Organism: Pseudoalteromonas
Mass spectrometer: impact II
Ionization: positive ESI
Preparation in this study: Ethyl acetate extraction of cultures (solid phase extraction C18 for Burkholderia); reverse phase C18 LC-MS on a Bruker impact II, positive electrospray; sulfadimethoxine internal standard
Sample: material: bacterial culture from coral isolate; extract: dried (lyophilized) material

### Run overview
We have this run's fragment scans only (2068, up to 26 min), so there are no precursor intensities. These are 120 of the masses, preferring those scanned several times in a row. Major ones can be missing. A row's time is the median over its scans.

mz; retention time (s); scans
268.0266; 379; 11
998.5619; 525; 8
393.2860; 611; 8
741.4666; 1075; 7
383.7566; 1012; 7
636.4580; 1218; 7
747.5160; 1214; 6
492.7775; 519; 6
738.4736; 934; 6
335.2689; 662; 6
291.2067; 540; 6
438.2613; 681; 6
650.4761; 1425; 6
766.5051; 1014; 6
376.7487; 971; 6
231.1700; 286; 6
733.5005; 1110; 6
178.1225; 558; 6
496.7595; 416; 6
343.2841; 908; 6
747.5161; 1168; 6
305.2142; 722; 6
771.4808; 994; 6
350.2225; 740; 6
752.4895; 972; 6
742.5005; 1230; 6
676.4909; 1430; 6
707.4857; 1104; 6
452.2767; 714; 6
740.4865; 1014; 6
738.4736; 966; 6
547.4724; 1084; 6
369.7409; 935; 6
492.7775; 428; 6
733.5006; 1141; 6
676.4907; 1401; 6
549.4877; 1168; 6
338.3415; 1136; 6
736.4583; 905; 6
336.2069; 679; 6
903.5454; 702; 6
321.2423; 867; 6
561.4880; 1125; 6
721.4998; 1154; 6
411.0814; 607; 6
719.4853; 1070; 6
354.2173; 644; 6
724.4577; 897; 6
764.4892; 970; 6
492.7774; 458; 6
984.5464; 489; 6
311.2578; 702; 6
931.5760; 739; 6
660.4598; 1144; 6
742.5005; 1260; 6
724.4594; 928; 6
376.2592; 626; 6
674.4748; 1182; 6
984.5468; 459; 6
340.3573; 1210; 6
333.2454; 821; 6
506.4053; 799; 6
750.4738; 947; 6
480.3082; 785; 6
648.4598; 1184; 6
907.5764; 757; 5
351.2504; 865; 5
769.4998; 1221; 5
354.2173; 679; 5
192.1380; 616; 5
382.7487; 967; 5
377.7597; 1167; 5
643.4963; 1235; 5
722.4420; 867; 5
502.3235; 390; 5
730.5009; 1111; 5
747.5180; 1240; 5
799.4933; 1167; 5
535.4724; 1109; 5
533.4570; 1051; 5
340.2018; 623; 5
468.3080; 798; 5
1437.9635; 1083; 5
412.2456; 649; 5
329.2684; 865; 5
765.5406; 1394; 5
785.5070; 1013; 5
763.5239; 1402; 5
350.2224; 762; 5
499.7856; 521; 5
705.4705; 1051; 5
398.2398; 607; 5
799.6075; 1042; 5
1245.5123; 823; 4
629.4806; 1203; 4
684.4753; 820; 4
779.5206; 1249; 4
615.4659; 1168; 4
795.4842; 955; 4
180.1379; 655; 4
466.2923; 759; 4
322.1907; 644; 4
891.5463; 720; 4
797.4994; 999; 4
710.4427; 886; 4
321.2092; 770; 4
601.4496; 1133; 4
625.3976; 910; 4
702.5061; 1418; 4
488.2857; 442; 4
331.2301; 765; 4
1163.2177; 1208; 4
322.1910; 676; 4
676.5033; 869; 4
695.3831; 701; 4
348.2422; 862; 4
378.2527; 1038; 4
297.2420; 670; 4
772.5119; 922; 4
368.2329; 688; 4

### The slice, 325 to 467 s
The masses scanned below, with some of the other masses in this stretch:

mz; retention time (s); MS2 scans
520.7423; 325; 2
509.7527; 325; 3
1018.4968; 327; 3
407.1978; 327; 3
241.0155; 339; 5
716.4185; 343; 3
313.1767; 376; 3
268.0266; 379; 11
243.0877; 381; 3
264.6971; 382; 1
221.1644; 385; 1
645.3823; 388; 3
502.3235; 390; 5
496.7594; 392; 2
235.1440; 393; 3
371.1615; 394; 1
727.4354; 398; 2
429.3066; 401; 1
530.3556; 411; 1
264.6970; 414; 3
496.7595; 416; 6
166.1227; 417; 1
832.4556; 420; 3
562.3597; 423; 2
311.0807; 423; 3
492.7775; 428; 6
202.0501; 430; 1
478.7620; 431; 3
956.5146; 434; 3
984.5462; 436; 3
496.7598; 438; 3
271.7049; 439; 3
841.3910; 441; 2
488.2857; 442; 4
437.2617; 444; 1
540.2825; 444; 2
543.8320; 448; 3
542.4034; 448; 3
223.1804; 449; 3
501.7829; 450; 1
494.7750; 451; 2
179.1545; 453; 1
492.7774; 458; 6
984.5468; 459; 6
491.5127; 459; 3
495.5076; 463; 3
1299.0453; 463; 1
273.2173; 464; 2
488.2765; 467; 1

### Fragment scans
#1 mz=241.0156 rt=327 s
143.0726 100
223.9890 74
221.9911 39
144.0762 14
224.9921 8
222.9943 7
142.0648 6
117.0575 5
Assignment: Likely formula C10H11BrN2 ([M+H]+, ion C10H12BrN2+). What was isolated is the M+2 isotope of that ion.

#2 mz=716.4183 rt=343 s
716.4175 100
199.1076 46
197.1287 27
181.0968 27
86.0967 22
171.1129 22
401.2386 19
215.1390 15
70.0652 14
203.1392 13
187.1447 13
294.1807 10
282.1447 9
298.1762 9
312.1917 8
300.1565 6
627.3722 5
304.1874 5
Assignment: Fragments with one fitting formula: 171.1129 C8H15N2O2+, 86.0967 C5H12N+, 70.0652 C4H8N+. Ranked ion formulas (unconfirmed): C32H58N7O11+, score 0.31. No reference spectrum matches.

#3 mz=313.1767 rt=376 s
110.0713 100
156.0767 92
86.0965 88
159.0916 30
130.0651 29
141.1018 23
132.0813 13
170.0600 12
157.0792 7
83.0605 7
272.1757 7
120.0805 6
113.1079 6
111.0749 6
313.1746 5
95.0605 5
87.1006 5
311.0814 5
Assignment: Fragments with one fitting formula: 141.1018 C7H13N2O+, 120.0805 C8H10N+, 110.0713 C5H8N3+, 95.0605 C5H7N2+, 86.0965 C5H12N+, 83.0605 C4H7N2+. No formula scored well. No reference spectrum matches.

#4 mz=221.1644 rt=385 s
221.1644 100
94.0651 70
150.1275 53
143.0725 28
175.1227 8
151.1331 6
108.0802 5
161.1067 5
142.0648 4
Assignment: Likely formula C13H20N2O ([M+H]+, ion C13H21N2O+).
Fragment ions:
221.1644 C13H21N2O+ (precursor)
175.1227 C11H15N2+
161.1067 C10H13N2+
150.1275 C10H16N+
143.0725 C10H9N+•
108.0802 C7H10N+
94.0651 C6H8N+

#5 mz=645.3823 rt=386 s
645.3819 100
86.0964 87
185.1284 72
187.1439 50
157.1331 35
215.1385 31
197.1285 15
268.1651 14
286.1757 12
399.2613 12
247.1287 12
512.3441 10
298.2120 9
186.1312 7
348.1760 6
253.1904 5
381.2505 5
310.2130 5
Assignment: Fragments with one fitting formula: 157.1331 C8H17N2O+, 86.0964 C5H12N+. No formula scored well. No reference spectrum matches.

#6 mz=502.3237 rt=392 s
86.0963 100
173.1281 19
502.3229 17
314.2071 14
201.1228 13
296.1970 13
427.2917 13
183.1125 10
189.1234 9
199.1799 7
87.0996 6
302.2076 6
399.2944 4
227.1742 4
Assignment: Likely formula C23H43N5O7 ([M+H]+, ion C23H44N5O7+). Class: Polypeptides.
Fragment ions:
502.3229 C23H44N5O7+ (precursor)
427.2917 C21H39N4O5+
314.2071 C15H28N3O4+
302.2076 C14H28N3O4+
296.1970 C15H26N3O3+
201.1228 C9H17N2O3+
199.1799 C11H23N2O+
189.1234 C8H17N2O3+
183.1125 C9H15N2O2+
173.1281 C8H17N2O2+
86.0963 C5H12N+

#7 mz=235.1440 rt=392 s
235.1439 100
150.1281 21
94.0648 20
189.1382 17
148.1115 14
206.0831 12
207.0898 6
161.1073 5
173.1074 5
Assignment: Composition C13H19N2O2+; not identified further.
Fragment ions:
235.1439 C13H19N2O2+ (precursor)
189.1382 C12H17N2+
173.1074 C11H13N2+
161.1073 C10H13N2+
150.1281 C10H16N+
148.1115 C10H14N+
94.0648 C6H8N+

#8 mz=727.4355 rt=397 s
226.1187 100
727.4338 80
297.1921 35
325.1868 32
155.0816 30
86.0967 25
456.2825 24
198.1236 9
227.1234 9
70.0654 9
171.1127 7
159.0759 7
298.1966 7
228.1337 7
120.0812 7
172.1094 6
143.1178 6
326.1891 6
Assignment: Fragments with one fitting formula: 171.1127 C8H15N2O2+, 159.0759 C6H11N2O3+, 155.0816 C7H11N2O2+, 143.1178 C7H15N2O+, 120.0812 C8H10N+, 86.0967 C5H12N+, 70.0654 C4H8N+. No formula scored well. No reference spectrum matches.

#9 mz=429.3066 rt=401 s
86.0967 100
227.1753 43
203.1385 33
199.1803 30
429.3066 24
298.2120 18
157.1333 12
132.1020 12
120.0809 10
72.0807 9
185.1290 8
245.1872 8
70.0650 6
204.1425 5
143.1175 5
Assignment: Likely formula C21H40N4O5 ([M+H]+, ion C21H41N4O5+).
Fragment ions:
429.3066 C21H41N4O5+ (precursor)
298.2120 C15H28N3O3+
227.1753 C12H23N2O2+
203.1385 C9H19N2O3+
199.1803 C11H23N2O+
185.1290 C9H17N2O2+
157.1333 C8H17N2O+
143.1175 C7H15N2O+
132.1020 C6H14NO2+
120.0809 C8H10N+
86.0967 C5H12N+
72.0807 C4H10N+
70.0650 C4H8N+

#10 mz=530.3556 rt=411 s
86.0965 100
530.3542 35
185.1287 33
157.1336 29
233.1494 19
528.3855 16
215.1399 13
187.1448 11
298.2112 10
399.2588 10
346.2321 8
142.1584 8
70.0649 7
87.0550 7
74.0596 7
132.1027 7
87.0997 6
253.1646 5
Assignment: Likely formula C25H47N5O7 ([M+H]+, ion C25H48N5O7+). Class: Carboxylic acids and derivatives.
Fragment ions:
530.3542 C25H48N5O7+ (precursor)
399.2588 C19H35N4O5+
253.1646 C11H25O6+
233.1494 C10H21N2O4+
215.1399 C10H19N2O3+
187.1448 C9H19N2O2+
185.1287 C9H17N2O2+
157.1336 C8H17N2O+
142.1584 C9H20N+
132.1027 C6H14NO2+
87.0550 C3H7N2O+
86.0965 C5H12N+
74.0596 C3H8NO+
70.0649 C4H8N+

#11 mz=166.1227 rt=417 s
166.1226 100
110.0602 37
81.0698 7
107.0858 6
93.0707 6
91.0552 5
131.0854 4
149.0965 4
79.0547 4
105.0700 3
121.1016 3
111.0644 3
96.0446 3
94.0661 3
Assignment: Composition C10H16NO+; not identified further.
Fragment ions:
166.1226 C10H16NO+ (precursor)
149.0965 C10H13O+
131.0854 C10H11+
121.1016 C9H13+
110.0602 C6H8NO+
107.0858 C8H11+
105.0700 C8H9+
96.0446 C5H6NO+
93.0707 C7H9+
81.0698 C6H9+
79.0547 C6H7+

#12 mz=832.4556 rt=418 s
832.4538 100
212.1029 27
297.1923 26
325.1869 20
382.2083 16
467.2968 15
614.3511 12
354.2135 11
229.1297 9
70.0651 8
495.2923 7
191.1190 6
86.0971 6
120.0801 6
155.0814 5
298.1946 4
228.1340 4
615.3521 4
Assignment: Fragments with one fitting formula: 155.0814 C7H11N2O2+, 70.0651 C4H8N+. No formula scored well. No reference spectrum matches.

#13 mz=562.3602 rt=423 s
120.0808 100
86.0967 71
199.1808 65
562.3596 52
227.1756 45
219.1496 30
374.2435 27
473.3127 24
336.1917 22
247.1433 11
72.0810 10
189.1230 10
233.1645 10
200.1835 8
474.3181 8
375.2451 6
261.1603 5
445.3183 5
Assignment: Likely formula C29H47N5O6 ([M+H]+, ion C29H48N5O6+). Class: Polypeptides.
Fragment ions:
562.3596 C29H48N5O6+ (precursor)
473.3127 C26H41N4O4+
374.2435 C21H32N3O3+
336.1917 C17H26N3O4+
261.1603 C15H21N2O2+
247.1433 C14H19N2O2+
233.1645 C14H21N2O+
227.1756 C12H23N2O2+
219.1496 C13H19N2O+
199.1808 C11H23N2O+
189.1230 C8H17N2O3+
120.0808 C8H10N+
86.0967 C5H12N+
72.0810 C4H10N+

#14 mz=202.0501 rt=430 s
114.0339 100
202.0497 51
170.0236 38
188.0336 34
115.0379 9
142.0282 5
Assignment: Tentative composition C11H8NO3+.
Possible structures for C11H7NO3 [M+H]+ (probability):
methyl 5-(2-cyanoethynyl)-2-hydroxybenzoate, COC(=O)c1cc(C#CC#N)ccc1O 7%
methyl 3-cyano-1-benzofuran-5-carboxylate, COC(=O)c1ccc2occ(C#N)c2c1 3%
methyl 2-cyano-1-benzofuran-6-carboxylate, COC(=O)c1ccc2cc(C#N)oc2c1 3%
other 87%
Fragment ions:
202.0497 C11H8NO3+ (precursor)
188.0336 C10H6NO3+

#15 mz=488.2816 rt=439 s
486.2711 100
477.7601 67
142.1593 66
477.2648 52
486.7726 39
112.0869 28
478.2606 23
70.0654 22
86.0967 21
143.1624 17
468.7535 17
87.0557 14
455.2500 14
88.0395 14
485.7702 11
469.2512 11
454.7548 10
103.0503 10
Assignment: Fragments with one fitting formula: 142.1593 C9H20N+, 112.0869 C5H10N3+, 103.0503 C3H7N2O2+, 88.0395 C3H6NO2+, 87.0557 C3H7N2O+, 86.0967 C5H12N+, 70.0654 C4H8N+. No formula scored well. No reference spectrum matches.

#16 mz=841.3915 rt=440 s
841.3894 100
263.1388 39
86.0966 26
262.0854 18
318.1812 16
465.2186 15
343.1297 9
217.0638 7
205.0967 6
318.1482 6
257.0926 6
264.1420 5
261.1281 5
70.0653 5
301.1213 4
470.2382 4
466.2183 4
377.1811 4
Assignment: Fragments with one fitting formula: 86.0966 C5H12N+, 70.0653 C4H8N+. No formula scored well. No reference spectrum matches.

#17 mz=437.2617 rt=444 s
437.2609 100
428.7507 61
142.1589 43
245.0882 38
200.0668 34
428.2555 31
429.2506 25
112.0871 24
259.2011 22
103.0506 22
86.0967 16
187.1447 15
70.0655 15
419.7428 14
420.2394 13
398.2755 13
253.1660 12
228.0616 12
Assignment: Fragments with one fitting formula: 142.1589 C9H20N+, 112.0871 C5H10N3+, 103.0506 C3H7N2O2+, 86.0967 C5H12N+, 70.0655 C4H8N+. No formula scored well. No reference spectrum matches.

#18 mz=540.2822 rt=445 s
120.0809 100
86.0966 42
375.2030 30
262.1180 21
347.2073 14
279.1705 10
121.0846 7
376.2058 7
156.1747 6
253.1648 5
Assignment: Fragments with one fitting formula: 156.1747 C10H22N+, 120.0809 C8H10N+, 86.0966 C5H12N+. Ranked ion formulas (unconfirmed): C31H39N3NaO4+, score 0.09. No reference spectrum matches.

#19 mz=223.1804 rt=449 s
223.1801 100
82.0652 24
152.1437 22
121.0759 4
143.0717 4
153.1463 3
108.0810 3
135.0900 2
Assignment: Likely formula C13H22N2O ([M+H]+, ion C13H23N2O+).
Fragment ions:
223.1801 C13H23N2O+ (precursor)
152.1437 C10H18N+
121.0759 C7H9N2+
108.0810 C7H10N+
82.0652 C5H8N+

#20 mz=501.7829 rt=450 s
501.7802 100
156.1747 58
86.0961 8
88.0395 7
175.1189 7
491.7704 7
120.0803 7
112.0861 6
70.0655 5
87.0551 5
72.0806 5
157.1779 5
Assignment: Fragments with one fitting formula: 156.1747 C10H22N+, 120.0803 C8H10N+, 88.0395 C3H6NO2+, 87.0551 C3H7N2O+, 86.0961 C5H12N+, 72.0806 C4H10N+, 70.0655 C4H8N+. No formula scored well. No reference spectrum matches.

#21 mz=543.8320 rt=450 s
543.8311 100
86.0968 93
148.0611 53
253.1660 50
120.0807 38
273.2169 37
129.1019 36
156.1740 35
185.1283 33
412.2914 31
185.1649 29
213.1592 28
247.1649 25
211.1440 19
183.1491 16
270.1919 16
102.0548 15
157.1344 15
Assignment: Fragments with one fitting formula: 129.1019 C6H13N2O+, 120.0807 C8H10N+, 102.0548 C4H8NO2+, 86.0968 C5H12N+. No formula scored well. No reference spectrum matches.

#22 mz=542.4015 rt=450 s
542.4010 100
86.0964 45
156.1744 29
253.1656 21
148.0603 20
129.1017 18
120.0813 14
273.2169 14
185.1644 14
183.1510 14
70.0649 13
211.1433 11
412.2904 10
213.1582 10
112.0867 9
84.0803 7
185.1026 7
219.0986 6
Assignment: Tentative composition C26H52N7O5+.
Fragment ions:
542.4010 C26H52N7O5+ (precursor)
412.2904 C20H38N5O4+
273.2169 C14H29N2O3+
253.1656 C12H21N4O2+
219.0986 C9H11N6O+
211.1433 C11H19N2O2+
185.1644 C10H21N2O+
185.1026 C7H13N4O2+
156.1744 C10H22N+
148.0603 C5H10NO4+
129.1017 C6H13N2O+
120.0813 C8H10N+
112.0867 C5H10N3+
86.0964 C5H12N+
84.0803 C5H10N+
70.0649 C4H8N+

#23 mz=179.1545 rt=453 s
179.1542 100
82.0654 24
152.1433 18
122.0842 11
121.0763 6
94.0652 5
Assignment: Likely formula C11H18N2 ([M+H]+, ion C11H19N2+).
Possible structures for C11H18N2 [M+H]+ (probability):
Cc1cnc(C)c(CCC(C)C)n1 38%
2,5-Dimethyl-3-(2-methylbutyl)pyrazine, CCC(C)Cc1nc(C)cnc1C 12%
2,3-dimethyl-5-(2-methylbutyl)pyrazine, CCC(C)Cc1cnc(C)c(C)n1 10%
other 40%
Fragment ions:
179.1542 C11H19N2+ (precursor)
152.1433 C10H18N+
122.0842 C7H10N2+•
121.0763 C7H9N2+
94.0652 C6H8N+
82.0654 C5H8N+

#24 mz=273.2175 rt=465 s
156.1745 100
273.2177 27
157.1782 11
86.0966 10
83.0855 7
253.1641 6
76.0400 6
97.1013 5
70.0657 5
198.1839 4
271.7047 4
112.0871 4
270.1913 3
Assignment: Likely formula C14H28N2O3 ([M+H]+, ion C14H29N2O3+). Class: Carboxylic acids and derivatives.
Possible structures for C14H28N2O3 [M+H]+ (probability):
CCCCCCCCCC(N)CC(=O)NCC(=O)O (in silico) 21%
other 79%
Fragment ions:
273.2177 C14H29N2O3+ (precursor)
156.1745 C10H22N+
97.1013 C7H13+
86.0966 C5H12N+
83.0855 C6H11+
76.0400 C2H6NO2+
70.0657 C4H8N+

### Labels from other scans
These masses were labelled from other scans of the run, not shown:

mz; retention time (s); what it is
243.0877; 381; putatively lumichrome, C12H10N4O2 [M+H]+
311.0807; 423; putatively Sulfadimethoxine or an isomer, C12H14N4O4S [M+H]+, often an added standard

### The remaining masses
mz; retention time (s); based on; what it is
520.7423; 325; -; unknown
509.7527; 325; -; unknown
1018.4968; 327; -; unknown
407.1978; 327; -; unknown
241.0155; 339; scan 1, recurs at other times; perhaps an isotope peak of C10H12BrN2+ (perhaps background, or a peak's tail)
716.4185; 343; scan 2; unknown
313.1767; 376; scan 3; unknown
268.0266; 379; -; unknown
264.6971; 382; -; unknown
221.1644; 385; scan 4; probably C13H20N2O [M+H]+
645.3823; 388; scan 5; unknown
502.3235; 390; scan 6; probably C23H43N5O7 [M+H]+
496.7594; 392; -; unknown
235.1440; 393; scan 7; C13H19N2O2+
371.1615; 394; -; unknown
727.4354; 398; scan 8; unknown
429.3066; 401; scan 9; probably C21H40N4O5 [M+H]+
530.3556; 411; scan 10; probably C25H47N5O7 [M+H]+
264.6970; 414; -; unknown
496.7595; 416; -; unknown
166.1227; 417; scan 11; C10H16NO+
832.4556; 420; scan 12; unknown
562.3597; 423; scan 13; probably C29H47N5O6 [M+H]+
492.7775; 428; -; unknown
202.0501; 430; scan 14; tentatively C11H8NO3+
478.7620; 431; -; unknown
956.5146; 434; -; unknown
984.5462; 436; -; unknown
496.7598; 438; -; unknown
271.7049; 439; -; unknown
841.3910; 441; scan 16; unknown
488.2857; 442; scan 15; unknown
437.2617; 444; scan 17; unknown
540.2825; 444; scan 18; unknown
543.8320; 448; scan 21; unknown
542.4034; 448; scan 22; tentatively C26H52N7O5+
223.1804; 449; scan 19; probably C13H22N2O [M+H]+
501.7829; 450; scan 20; unknown
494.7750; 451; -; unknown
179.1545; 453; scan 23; probably C11H18N2 [M+H]+
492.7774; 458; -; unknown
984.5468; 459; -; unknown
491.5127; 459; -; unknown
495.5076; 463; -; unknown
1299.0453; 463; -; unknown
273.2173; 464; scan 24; probably C14H28N2O3 [M+H]+
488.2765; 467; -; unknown